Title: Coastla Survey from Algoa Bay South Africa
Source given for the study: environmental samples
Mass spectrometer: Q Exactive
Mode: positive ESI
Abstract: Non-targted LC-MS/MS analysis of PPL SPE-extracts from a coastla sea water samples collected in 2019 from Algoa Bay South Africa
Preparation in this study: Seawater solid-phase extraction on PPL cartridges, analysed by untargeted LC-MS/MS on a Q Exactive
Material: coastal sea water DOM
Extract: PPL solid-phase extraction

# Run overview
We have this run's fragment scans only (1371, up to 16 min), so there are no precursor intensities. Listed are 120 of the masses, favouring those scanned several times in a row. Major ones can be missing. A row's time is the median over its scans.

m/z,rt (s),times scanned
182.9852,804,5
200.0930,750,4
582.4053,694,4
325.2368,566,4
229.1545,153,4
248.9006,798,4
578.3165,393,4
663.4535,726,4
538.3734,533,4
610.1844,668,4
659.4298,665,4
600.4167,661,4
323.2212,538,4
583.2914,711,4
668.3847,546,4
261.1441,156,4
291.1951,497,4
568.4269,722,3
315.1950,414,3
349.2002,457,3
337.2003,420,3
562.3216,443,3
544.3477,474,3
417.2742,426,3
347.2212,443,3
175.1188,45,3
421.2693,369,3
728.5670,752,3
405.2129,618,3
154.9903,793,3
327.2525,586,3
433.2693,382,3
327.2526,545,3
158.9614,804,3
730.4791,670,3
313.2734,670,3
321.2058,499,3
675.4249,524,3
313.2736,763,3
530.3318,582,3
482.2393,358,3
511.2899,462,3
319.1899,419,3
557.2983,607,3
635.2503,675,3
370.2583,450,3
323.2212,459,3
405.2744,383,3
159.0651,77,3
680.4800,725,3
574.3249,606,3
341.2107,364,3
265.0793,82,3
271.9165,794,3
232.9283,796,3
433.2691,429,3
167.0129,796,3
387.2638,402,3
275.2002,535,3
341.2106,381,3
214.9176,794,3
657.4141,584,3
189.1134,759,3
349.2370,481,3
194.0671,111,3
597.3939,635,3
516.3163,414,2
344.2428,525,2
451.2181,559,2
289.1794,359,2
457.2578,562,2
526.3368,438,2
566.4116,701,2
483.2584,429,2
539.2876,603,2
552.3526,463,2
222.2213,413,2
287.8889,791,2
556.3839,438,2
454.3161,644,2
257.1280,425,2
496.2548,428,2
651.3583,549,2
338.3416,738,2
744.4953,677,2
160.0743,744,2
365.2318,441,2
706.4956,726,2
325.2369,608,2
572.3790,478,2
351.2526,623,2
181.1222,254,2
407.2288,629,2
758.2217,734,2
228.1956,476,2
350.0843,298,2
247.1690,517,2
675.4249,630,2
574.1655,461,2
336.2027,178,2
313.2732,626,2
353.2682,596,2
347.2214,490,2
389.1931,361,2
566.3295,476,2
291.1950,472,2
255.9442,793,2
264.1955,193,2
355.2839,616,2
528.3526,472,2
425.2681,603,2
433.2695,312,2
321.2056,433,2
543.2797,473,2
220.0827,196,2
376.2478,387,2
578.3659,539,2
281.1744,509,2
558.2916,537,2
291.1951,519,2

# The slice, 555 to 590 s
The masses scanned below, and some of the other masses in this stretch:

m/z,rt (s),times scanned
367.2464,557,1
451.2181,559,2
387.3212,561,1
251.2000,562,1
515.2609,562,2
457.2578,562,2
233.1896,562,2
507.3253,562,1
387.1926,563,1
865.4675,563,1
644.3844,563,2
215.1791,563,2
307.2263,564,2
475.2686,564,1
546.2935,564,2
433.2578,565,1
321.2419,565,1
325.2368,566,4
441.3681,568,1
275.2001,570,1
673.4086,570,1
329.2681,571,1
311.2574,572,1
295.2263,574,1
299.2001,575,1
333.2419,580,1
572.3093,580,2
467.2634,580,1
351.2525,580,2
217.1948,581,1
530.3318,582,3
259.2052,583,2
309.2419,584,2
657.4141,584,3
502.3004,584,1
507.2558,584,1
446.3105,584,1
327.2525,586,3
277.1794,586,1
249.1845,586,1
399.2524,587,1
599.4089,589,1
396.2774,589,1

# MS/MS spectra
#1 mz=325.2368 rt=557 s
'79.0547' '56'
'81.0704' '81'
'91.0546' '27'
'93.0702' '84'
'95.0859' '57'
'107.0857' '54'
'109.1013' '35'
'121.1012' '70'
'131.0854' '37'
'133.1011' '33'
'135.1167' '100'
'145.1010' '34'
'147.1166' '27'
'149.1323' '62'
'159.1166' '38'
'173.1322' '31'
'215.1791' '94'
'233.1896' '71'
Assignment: Probably MG 16:3, C19H32O4, as [M+H]+. Estimated probability 0.88.
Peak formulas, by exact mass:
  79.0547 C6H7+
  81.0704 C6H9+
  91.0546 C7H7+
  93.0702 C7H9+
  95.0859 C7H11+
  107.0857 C8H11+
  109.1013 C8H13+
  131.0854 C10H11+
  135.1167 C10H15+
  145.1010 C11H13+
  147.1166 C11H15+
  149.1323 C11H17+
  159.1166 C12H15+
  173.1322 C13H17+
  215.1791 C16H23+
  233.1896 C16H25O+ (loss of C3H8O3)

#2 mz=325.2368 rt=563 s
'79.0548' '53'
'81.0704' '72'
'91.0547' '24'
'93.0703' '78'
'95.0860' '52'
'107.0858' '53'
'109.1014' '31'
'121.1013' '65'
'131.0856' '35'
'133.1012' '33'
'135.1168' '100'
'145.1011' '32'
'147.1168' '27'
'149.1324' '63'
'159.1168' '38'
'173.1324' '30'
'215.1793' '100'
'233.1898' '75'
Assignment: Composition C19H33O4+; not identified further. Estimated probability 1.00.
Peak formulas, by exact mass:
  79.0548 C6H7+
  81.0704 C6H9+
  91.0547 C7H7+
  93.0703 C7H9+
  95.0860 C7H11+
  107.0858 C8H11+
  109.1014 C8H13+
  131.0856 C10H11+
  135.1168 C10H15+
  145.1011 C11H13+
  147.1168 C11H15+
  149.1324 C11H17+
  159.1168 C12H15+
  173.1324 C13H17+
  215.1793 C16H23+
  233.1898 C16H25O+ (loss of C3H8O3)

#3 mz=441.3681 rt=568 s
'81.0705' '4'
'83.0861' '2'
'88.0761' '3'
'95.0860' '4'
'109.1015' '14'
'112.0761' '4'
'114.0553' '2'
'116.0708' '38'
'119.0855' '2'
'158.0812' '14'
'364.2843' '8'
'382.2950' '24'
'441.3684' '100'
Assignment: Tentative composition C25H49N2O4+. Estimated probability 0.69.
Peak formulas, by exact mass:
  81.0705 C6H9+
  83.0861 C6H11+
  88.0761 C4H10NO+
  95.0860 C7H11+
  109.1015 C8H13+
  112.0761 C6H10NO+
  114.0553 C5H8NO2+
  116.0708 C5H10NO2+
  119.0855 C9H11+
  158.0812 C7H12NO3+
  364.2843 C22H38NO3+
  382.2950 C22H40NO4+ (loss of C3H9N)
  441.3684 precursor

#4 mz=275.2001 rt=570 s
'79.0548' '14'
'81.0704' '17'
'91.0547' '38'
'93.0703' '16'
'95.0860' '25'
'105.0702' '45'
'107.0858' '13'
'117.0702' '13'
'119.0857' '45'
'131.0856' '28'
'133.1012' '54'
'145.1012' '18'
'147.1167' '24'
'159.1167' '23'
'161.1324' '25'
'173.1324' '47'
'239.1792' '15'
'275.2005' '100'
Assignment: Composition C18H27O2+; not identified further. Estimated probability 1.00. Likely class: Prenol lipids.
Peak formulas, by exact mass:
  79.0548 C6H7+
  81.0704 C6H9+
  91.0547 C7H7+
  93.0703 C7H9+
  95.0860 C7H11+
  105.0702 C8H9+
  107.0858 C8H11+
  117.0702 C9H9+
  119.0857 C9H11+
  131.0856 C10H11+
  145.1012 C11H13+
  147.1167 C11H15+
  159.1167 C12H15+
  161.1324 C12H17+
  173.1324 C13H17+
  239.1792 C18H23+ (loss of 2 H2O)
  275.2005 precursor

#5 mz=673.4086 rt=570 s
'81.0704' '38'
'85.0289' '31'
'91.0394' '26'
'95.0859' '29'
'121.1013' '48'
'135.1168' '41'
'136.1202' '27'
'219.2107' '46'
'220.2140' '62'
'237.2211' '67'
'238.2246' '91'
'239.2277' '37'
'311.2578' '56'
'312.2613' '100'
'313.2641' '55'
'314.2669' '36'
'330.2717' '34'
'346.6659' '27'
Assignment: By mass alone: 135.1168 C10H15+, 95.0859 C7H11+, 91.0394 C3H7O3+, 85.0289 C4H5O2+, 81.0704 C6H9+.

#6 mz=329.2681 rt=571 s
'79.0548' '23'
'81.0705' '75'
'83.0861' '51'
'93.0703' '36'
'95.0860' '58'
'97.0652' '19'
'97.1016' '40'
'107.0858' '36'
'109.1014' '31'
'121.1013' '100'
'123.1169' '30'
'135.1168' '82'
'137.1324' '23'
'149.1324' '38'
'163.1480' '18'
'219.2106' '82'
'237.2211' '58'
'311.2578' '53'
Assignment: Composition C19H37O4+; not identified further. Estimated probability 1.00.
Peak formulas, by exact mass:
  79.0548 C6H7+
  81.0705 C6H9+
  83.0861 C6H11+
  93.0703 C7H9+
  95.0860 C7H11+
  97.0652 C6H9O+
  97.1016 C7H13+
  107.0858 C8H11+
  109.1014 C8H13+
  123.1169 C9H15+
  135.1168 C10H15+
  137.1324 C10H17+
  149.1324 C11H17+
  163.1480 C12H19+
  219.2106 C16H27+
  237.2211 C16H29O+ (loss of C3H8O3)
  311.2578 C19H35O3+ (loss of H2O)

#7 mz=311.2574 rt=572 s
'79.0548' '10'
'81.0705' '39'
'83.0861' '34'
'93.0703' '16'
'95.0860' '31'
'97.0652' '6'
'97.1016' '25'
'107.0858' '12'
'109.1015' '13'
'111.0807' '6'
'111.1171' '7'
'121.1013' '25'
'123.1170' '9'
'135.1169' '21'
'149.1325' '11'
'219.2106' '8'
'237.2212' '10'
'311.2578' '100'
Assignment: Composition C19H35O3+; not identified further. Estimated probability 1.00. Likely class: Glycerolipids.
Peak formulas, by exact mass:
  79.0548 C6H7+
  81.0705 C6H9+
  83.0861 C6H11+
  93.0703 C7H9+
  95.0860 C7H11+
  97.0652 C6H9O+
  97.1016 C7H13+
  107.0858 C8H11+
  109.1015 C8H13+
  111.0807 C7H11O+
  111.1171 C8H15+
  123.1170 C9H15+
  135.1169 C10H15+
  149.1325 C11H17+
  219.2106 C16H27+ (loss of C3H8O3)
  237.2212 C16H29O+ (loss of C3H6O2)
  311.2578 precursor

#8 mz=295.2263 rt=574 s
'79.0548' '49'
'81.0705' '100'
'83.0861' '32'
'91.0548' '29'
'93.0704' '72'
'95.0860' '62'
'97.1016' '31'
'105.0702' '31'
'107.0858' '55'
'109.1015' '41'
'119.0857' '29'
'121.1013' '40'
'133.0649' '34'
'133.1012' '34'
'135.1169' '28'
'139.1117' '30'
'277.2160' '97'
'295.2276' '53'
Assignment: Composition C18H31O3+; not identified further. Estimated probability 1.00.
Peak formulas, by exact mass:
  79.0548 C6H7+
  81.0705 C6H9+
  83.0861 C6H11+
  91.0548 C7H7+
  93.0704 C7H9+
  95.0860 C7H11+
  97.1016 C7H13+
  105.0702 C8H9+
  107.0858 C8H11+
  109.1015 C8H13+
  119.0857 C9H11+
  133.0649 C9H9O+
  135.1169 C10H15+
  139.1117 C9H15O+
  277.2160 C18H29O2+ (loss of H2O)
  295.2276 precursor

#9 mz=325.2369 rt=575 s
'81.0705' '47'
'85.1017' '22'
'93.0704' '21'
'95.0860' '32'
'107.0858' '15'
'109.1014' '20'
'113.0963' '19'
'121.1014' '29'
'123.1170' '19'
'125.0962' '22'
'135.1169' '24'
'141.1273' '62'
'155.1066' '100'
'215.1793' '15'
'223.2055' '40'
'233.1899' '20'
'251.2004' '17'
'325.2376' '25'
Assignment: Composition C19H33O4+; not identified further. Estimated probability 0.99.
Peak formulas, by exact mass:
  81.0705 C6H9+
  85.1017 C6H13+
  93.0704 C7H9+
  95.0860 C7H11+
  107.0858 C8H11+
  109.1014 C8H13+
  113.0963 C7H13O+
  123.1170 C9H15+
  125.0962 C8H13O+
  135.1169 C10H15+
  141.1273 C9H17O+
  155.1066 C9H15O2+
  215.1793 C16H23+
  223.2055 C15H27O+
  233.1899 C16H25O+ (loss of C3H8O3)
  251.2004 C16H27O2+ (loss of C3H6O2)
  325.2376 precursor

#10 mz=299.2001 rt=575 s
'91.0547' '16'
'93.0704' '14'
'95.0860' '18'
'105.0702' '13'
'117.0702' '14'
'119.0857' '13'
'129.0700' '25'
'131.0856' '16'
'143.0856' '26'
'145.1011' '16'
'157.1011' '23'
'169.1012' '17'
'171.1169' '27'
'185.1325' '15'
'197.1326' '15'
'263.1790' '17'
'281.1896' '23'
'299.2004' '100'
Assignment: Composition C20H27O2+; not identified further. Estimated probability 1.00.
Peak formulas, by exact mass:
  91.0547 C7H7+
  93.0704 C7H9+
  95.0860 C7H11+
  105.0702 C8H9+
  117.0702 C9H9+
  119.0857 C9H11+
  129.0700 C10H9+
  131.0856 C10H11+
  143.0856 C11H11+
  145.1011 C11H13+
  157.1011 C12H13+
  169.1012 C13H13+
  171.1169 C13H15+
  185.1325 C14H17+
  197.1326 C15H17+
  263.1790 C20H23+ (loss of 2 H2O)
  281.1896 C20H25O+ (loss of H2O)
  299.2004 precursor

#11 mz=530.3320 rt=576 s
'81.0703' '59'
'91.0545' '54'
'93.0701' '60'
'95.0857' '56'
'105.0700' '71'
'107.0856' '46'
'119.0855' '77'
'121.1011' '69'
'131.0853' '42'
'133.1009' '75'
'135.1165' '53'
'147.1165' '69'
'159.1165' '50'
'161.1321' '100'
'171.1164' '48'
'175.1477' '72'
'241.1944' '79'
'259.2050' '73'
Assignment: Likely formula C27H44O9 ([M+NH4]+, ion C27H48NO9+). Estimated probability 0.97.
Peak formulas, by exact mass:
  81.0703 C6H9+
  91.0545 C7H7+
  93.0701 C7H9+
  95.0857 C7H11+
  105.0700 C8H9+
  107.0856 C8H11+
  119.0855 C9H11+
  131.0853 C10H11+
  135.1165 C10H15+
  147.1165 C11H15+
  159.1165 C12H15+
  161.1321 C12H17+
  171.1164 C13H15+
  175.1477 C13H19+

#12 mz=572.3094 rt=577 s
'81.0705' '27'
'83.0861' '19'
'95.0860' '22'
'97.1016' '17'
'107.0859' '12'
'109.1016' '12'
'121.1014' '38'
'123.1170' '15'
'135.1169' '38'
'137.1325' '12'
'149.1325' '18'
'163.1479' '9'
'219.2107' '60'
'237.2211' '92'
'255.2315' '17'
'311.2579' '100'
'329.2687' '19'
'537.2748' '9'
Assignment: Probably SQMG 16:1, C25H46O11S, as [M+NH4]+. Estimated probability 0.79.
Peak formulas, by exact mass:
  81.0705 C6H9+
  83.0861 C6H11+
  95.0860 C7H11+
  97.1016 C7H13+
  107.0859 C8H11+
  109.1016 C8H13+
  123.1170 C9H15+
  135.1169 C10H15+
  137.1325 C10H17+
  149.1325 C11H17+
  163.1479 C12H19+
  219.2107 C16H27+
  237.2211 C16H29O+
  255.2315 C16H31O2+
  311.2579 C19H35O3+
  329.2687 C19H37O4+
  537.2748 C25H45O10S+ (loss of H2O + NH3)

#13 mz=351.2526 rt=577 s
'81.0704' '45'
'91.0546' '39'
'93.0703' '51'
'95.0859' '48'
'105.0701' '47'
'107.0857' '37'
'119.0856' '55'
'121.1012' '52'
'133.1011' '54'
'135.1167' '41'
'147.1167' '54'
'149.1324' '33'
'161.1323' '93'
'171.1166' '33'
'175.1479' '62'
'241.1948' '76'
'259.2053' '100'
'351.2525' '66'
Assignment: Composition C21H35O4+; not identified further. Estimated probability 1.00.
Peak formulas, by exact mass:
  81.0704 C6H9+
  91.0546 C7H7+
  93.0703 C7H9+
  95.0859 C7H11+
  105.0701 C8H9+
  107.0857 C8H11+
  119.0856 C9H11+
  135.1167 C10H15+
  147.1167 C11H15+
  149.1324 C11H17+
  161.1323 C12H17+
  171.1166 C13H15+
  175.1479 C13H19+
  241.1948 C18H25+
  259.2053 C18H27O+ (loss of C3H8O3)
  351.2525 precursor

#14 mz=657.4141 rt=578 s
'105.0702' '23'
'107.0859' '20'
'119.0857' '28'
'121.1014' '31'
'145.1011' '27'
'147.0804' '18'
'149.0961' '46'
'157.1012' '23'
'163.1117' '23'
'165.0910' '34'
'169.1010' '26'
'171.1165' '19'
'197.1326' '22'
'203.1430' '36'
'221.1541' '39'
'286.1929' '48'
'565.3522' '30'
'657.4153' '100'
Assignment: Likely formula C42H56O6 ([M+H]+, ion C42H57O6+). Estimated probability 0.81.
Peak formulas, by exact mass:
  105.0702 C8H9+
  107.0859 C8H11+
  119.0857 C9H11+
  145.1011 C11H13+
  147.0804 C10H11O+
  149.0961 C10H13O+
  157.1012 C12H13+
  163.1117 C11H15O+
  165.0910 C10H13O2+
  169.1010 C13H13+
  171.1165 C13H15+
  197.1326 C15H17+
  203.1430 C14H19O+
  221.1541 C14H21O2+
  286.1929 C19H26O2+•
  565.3522 C35H49O6+ (loss of C7H8)
  657.4153 precursor

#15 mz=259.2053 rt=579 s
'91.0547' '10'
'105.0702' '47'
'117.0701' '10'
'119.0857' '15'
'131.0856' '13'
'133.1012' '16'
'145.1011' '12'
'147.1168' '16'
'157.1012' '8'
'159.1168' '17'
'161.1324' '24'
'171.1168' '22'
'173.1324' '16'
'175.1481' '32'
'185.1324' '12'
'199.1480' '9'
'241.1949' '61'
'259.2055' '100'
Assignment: Composition C18H27O+; not identified further. Estimated probability 1.00.
Peak formulas, by exact mass:
  91.0547 C7H7+
  105.0702 C8H9+
  117.0701 C9H9+
  119.0857 C9H11+
  131.0856 C10H11+
  145.1011 C11H13+
  147.1168 C11H15+
  157.1012 C12H13+
  159.1168 C12H15+
  161.1324 C12H17+ (loss of C6H10O)
  171.1168 C13H15+ (loss of C5H12O)
  173.1324 C13H17+ (loss of C5H10O)
  175.1481 C13H19+ (loss of C5H8O)
  185.1324 C14H17+ (loss of C4H10O)
  199.1480 C15H19+ (loss of C3H8O)
  241.1949 C18H25+ (loss of H2O)
  259.2055 precursor

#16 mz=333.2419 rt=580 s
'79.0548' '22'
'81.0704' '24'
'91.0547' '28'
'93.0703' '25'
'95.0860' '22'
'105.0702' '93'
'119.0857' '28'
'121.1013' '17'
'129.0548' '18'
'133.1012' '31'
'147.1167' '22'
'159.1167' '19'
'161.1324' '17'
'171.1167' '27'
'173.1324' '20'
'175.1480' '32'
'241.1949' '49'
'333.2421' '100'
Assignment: Composition C21H33O3+; not identified further. Estimated probability 0.99.
Peak formulas, by exact mass:
  79.0548 C6H7+
  81.0704 C6H9+
  91.0547 C7H7+
  93.0703 C7H9+
  95.0860 C7H11+
  105.0702 C8H9+
  119.0857 C9H11+
  129.0548 C6H9O3+
  147.1167 C11H15+
  159.1167 C12H15+
  161.1324 C12H17+
  171.1167 C13H15+
  173.1324 C13H17+
  175.1480 C13H19+
  241.1949 C18H25+ (loss of C3H8O3)
  333.2421 precursor

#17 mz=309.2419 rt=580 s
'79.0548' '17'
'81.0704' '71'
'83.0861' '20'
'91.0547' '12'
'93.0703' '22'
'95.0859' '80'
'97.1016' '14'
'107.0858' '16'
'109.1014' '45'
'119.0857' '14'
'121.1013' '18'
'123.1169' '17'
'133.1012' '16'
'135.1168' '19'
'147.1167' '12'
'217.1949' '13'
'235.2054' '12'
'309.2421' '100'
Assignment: Composition C19H33O3+; not identified further. Estimated probability 1.00.
Peak formulas, by exact mass:
  79.0548 C6H7+
  81.0704 C6H9+
  83.0861 C6H11+
  91.0547 C7H7+
  93.0703 C7H9+
  95.0859 C7H11+
  97.1016 C7H13+
  107.0858 C8H11+
  109.1014 C8H13+
  119.0857 C9H11+
  123.1169 C9H15+
  135.1168 C10H15+
  147.1167 C11H15+
  217.1949 C16H25+ (loss of C3H8O3)
  235.2054 C16H27O+ (loss of C3H6O2)
  309.2421 precursor

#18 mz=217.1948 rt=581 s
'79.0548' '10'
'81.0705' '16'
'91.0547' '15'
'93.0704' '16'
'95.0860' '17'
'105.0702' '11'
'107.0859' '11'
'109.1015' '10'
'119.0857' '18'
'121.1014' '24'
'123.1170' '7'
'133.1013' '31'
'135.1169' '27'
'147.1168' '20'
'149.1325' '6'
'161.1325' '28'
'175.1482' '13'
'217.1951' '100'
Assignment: Composition C16H25+; not identified further. Estimated probability 1.00.
Peak formulas, by exact mass:
  79.0548 C6H7+
  81.0705 C6H9+
  91.0547 C7H7+
  93.0704 C7H9+
  95.0860 C7H11+
  105.0702 C8H9+
  107.0859 C8H11+
  109.1015 C8H13+
  119.0857 C9H11+ (loss of C7H14)
  123.1170 C9H15+ (loss of C7H10)
  135.1169 C10H15+ (loss of C6H10)
  147.1168 C11H15+ (loss of C5H10)
  149.1325 C11H17+ (loss of C5H8)
  161.1325 C12H17+ (loss of C4H8)
  175.1482 C13H19+ (loss of C3H6)
  217.1951 precursor

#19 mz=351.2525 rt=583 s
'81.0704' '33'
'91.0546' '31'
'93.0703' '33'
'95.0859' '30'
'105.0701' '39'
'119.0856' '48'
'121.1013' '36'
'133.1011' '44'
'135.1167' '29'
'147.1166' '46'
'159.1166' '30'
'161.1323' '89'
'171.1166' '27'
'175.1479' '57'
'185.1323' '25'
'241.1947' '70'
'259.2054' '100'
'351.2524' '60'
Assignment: Composition C21H35O4+; not identified further. Estimated probability 1.00.
Peak formulas, by exact mass:
  81.0704 C6H9+
  91.0546 C7H7+
  93.0703 C7H9+
  95.0859 C7H11+
  105.0701 C8H9+
  119.0856 C9H11+
  135.1167 C10H15+
  147.1166 C11H15+
  159.1166 C12H15+
  161.1323 C12H17+
  171.1166 C13H15+
  175.1479 C13H19+
  185.1323 C14H17+
  241.1947 C18H25+
  259.2054 C18H27O+ (loss of C3H8O3)
  351.2524 precursor

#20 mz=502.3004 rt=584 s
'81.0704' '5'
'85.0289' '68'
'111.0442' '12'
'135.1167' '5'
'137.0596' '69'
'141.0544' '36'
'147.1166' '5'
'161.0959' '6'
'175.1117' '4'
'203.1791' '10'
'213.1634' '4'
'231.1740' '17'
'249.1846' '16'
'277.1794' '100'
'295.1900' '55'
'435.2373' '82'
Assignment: Likely formula C25H40O9 ([M+NH4]+, ion C25H44NO9+). Estimated probability 0.73.
Peak formulas, by exact mass:
  81.0704 C6H9+
  85.0289 C4H5O2+
  111.0442 C6H7O2+
  135.1167 C10H15+
  137.0596 C8H9O2+
  141.0544 C7H9O3+
  147.1166 C11H15+
  161.0959 C11H13O+
  175.1117 C12H15O+
  203.1791 C15H23+
  213.1634 C16H21+
  231.1740 C16H23O+
  249.1846 C16H25O2+
  277.1794 C17H25O3+
  295.1900 C17H27O4+
  435.2373 C24H35O7+

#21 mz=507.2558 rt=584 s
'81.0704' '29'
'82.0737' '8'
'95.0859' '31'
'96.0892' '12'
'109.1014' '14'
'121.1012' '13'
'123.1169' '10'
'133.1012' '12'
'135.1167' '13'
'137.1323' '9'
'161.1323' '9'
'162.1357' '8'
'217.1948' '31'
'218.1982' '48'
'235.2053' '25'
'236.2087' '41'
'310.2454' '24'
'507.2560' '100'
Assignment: Comes out with scan 20, and the two masses fit one molecule, C25H40O9, as [M+NH4]+ there and [M+Na]+ here. The ion is then C25H40NaO9+.
Peak formulas, by exact mass:
  81.0704 C6H9+
  95.0859 C7H11+
  109.1014 C8H13+
  123.1169 C9H15+
  135.1167 C10H15+
  137.1323 C10H17+
  161.1323 C12H17+
  217.1948 C16H25+
  235.2053 C16H27O+
  507.2560 precursor

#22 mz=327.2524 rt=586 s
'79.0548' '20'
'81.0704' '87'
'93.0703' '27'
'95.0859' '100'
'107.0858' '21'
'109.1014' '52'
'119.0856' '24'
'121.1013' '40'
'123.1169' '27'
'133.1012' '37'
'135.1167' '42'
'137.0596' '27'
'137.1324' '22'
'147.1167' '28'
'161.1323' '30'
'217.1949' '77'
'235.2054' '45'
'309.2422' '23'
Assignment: Tentatively the lipid MG 16:2 (C19H34O4, [M+H]+). Estimated probability 0.68.
Peak formulas, by exact mass:
  79.0548 C6H7+
  81.0704 C6H9+
  93.0703 C7H9+
  95.0859 C7H11+
  107.0858 C8H11+
  109.1014 C8H13+
  119.0856 C9H11+
  123.1169 C9H15+
  135.1167 C10H15+
  137.0596 C8H9O2+
  137.1324 C10H17+
  147.1167 C11H15+
  161.1323 C12H17+
  217.1949 C16H25+
  235.2054 C16H27O+ (loss of C3H8O3)
  309.2422 C19H33O3+ (loss of H2O)

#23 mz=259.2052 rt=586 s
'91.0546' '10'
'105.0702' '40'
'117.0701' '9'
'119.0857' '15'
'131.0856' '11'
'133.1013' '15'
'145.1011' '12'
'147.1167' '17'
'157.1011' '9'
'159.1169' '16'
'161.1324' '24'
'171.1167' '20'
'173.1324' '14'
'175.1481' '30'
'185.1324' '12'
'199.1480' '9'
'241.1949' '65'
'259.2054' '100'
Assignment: Composition C18H27O+; not identified further. Estimated probability 1.00.
Peak formulas, by exact mass:
  91.0546 C7H7+
  105.0702 C8H9+
  117.0701 C9H9+
  119.0857 C9H11+
  131.0856 C10H11+
  145.1011 C11H13+
  147.1167 C11H15+
  157.1011 C12H13+
  159.1169 C12H15+
  161.1324 C12H17+ (loss of C6H10O)
  171.1167 C13H15+ (loss of C5H12O)
  173.1324 C13H17+ (loss of C5H10O)
  175.1481 C13H19+ (loss of C5H8O)
  185.1324 C14H17+ (loss of C4H10O)
  199.1480 C15H19+ (loss of C3H8O)
  241.1949 C18H25+ (loss of H2O)
  259.2054 precursor

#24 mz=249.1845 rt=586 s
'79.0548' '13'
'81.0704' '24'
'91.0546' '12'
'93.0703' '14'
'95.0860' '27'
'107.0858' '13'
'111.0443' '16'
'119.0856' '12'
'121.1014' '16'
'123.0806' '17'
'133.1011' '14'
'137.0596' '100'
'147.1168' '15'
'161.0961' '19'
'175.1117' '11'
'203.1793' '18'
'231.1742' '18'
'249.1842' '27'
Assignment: Composition C16H25O2+; not identified further. Estimated probability 0.99.
Peak formulas, by exact mass:
  79.0548 C6H7+
  81.0704 C6H9+
  91.0546 C7H7+
  93.0703 C7H9+
  95.0860 C7H11+
  107.0858 C8H11+
  111.0443 C6H7O2+
  119.0856 C9H11+
  123.0806 C8H11O+
  137.0596 C8H9O2+
  147.1168 C11H15+
  161.0961 C11H13O+ (loss of C5H12O)
  175.1117 C12H15O+ (loss of C4H10O)
  203.1793 C15H23+ (loss of CH2O2)
  231.1742 C16H23O+ (loss of H2O)
  249.1842 precursor

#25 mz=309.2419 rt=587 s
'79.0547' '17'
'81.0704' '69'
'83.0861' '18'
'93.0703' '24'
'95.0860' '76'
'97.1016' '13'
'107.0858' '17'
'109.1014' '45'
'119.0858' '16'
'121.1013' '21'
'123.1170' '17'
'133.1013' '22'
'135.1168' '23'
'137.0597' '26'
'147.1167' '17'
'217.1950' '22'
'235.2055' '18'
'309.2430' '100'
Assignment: Elutes with scan 22, and together they fit one molecule, C19H34O4, as [M+H]+ there and [M+H-H2O]+ here. The ion is then C19H33O3+.
Peak formulas, by exact mass:
  79.0547 C6H7+
  81.0704 C6H9+
  83.0861 C6H11+
  93.0703 C7H9+
  95.0860 C7H11+
  97.1016 C7H13+
  107.0858 C8H11+
  109.1014 C8H13+
  119.0858 C9H11+
  123.1170 C9H15+
  135.1168 C10H15+
  137.0597 C8H9O2+
  147.1167 C11H15+
  217.1950 C16H25+ (loss of C3H8O3)
  235.2055 C16H27O+ (loss of C3H6O2)
  309.2430 precursor

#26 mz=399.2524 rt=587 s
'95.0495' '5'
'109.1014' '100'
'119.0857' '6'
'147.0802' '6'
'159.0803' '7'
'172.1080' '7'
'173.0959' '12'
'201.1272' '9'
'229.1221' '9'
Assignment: Composition C25H35O4+; not identified further. Estimated probability 0.97. Likely class: Prenol lipids.
Peak formulas, by exact mass:
  95.0495 C6H7O+
  109.1014 C8H13+
  119.0857 C9H11+
  147.0802 C10H11O+
  159.0803 C11H11O+
  173.0959 C12H13O+
  201.1272 C14H17O+
  229.1221 C15H17O2+

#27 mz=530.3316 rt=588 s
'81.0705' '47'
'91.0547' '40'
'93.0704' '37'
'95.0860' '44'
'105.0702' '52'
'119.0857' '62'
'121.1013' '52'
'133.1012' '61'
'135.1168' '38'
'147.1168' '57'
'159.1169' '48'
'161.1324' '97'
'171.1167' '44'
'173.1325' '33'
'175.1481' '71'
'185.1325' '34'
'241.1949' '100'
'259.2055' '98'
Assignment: Likely formula C27H44O9 ([M+NH4]+, ion C27H48NO9+). Estimated probability 0.97.
Peak formulas, by exact mass:
  81.0705 C6H9+
  91.0547 C7H7+
  93.0704 C7H9+
  95.0860 C7H11+
  105.0702 C8H9+
  119.0857 C9H11+
  135.1168 C10H15+
  147.1168 C11H15+
  159.1169 C12H15+
  161.1324 C12H17+
  171.1167 C13H15+
  173.1325 C13H17+
  175.1481 C13H19+
  185.1325 C14H17+
  241.1949 C18H25+
  259.2055 C18H27O+

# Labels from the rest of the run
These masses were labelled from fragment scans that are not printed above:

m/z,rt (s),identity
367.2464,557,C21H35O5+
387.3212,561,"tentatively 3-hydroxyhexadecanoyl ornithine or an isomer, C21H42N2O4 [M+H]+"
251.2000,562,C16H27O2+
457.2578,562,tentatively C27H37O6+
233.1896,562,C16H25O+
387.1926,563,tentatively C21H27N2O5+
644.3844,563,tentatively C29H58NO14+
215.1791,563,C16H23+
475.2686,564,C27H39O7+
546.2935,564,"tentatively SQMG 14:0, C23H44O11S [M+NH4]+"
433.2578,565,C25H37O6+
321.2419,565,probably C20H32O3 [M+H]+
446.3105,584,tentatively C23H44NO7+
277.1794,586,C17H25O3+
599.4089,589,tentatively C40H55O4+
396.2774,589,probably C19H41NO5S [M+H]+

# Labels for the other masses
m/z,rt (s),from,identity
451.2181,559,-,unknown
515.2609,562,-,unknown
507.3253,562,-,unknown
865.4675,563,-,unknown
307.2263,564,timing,probably [M+H-H2O]+ of the molecule that gives 325.2368 (likely MG 16:3)
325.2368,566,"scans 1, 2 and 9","likely MG 16:3, C19H32O4 [M+H]+"
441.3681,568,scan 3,tentatively C25H49N2O4+
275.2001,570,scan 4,C18H27O2+
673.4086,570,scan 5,unknown
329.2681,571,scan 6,C19H37O4+
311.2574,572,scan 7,C19H35O3+
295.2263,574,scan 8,C18H31O3+
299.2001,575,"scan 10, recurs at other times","C20H27O2+ (perhaps background, or a peak's tail)"
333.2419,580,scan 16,C21H33O3+
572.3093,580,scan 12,"likely SQMG 16:1, C25H46O11S [M+NH4]+"
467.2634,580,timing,probably [M+H-H2O]+ of the molecule that gives 502.3004 (C25H40O9)
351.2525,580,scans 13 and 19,C21H35O4+
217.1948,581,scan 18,C16H25+
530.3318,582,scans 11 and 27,probably C27H44O9 [M+NH4]+
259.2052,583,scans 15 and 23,C18H27O+
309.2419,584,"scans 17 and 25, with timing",probably [M+H-H2O]+ of the molecule that gives 327.2525 (tentatively MG 16:2)
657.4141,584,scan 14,probably C42H56O6 [M+H]+
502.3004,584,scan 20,probably C25H40O9 [M+NH4]+
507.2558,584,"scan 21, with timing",probably [M+Na]+ of the molecule that gives 502.3004 (C25H40O9)
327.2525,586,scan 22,"tentatively MG 16:2, C19H34O4 [M+H]+"
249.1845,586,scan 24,C16H25O2+
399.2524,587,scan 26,C25H35O4+

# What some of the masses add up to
- At 566 s, 2 masses probably come from one molecule, likely MG 16:3 (C19H32O4): 325.2368 [M+H]+ and 307.2263 [M+H-H2O]+.
- At 584 s, 3 masses probably come from one molecule, C25H40O9: 502.3004 [M+NH4]+, 507.2558 [M+Na]+ and 467.2634 [M+H-H2O]+.
- At 586 s, 2 masses probably come from one molecule, tentatively MG 16:2 (C19H34O4): 327.2525 [M+H]+ and 309.2419 [M+H-H2O]+.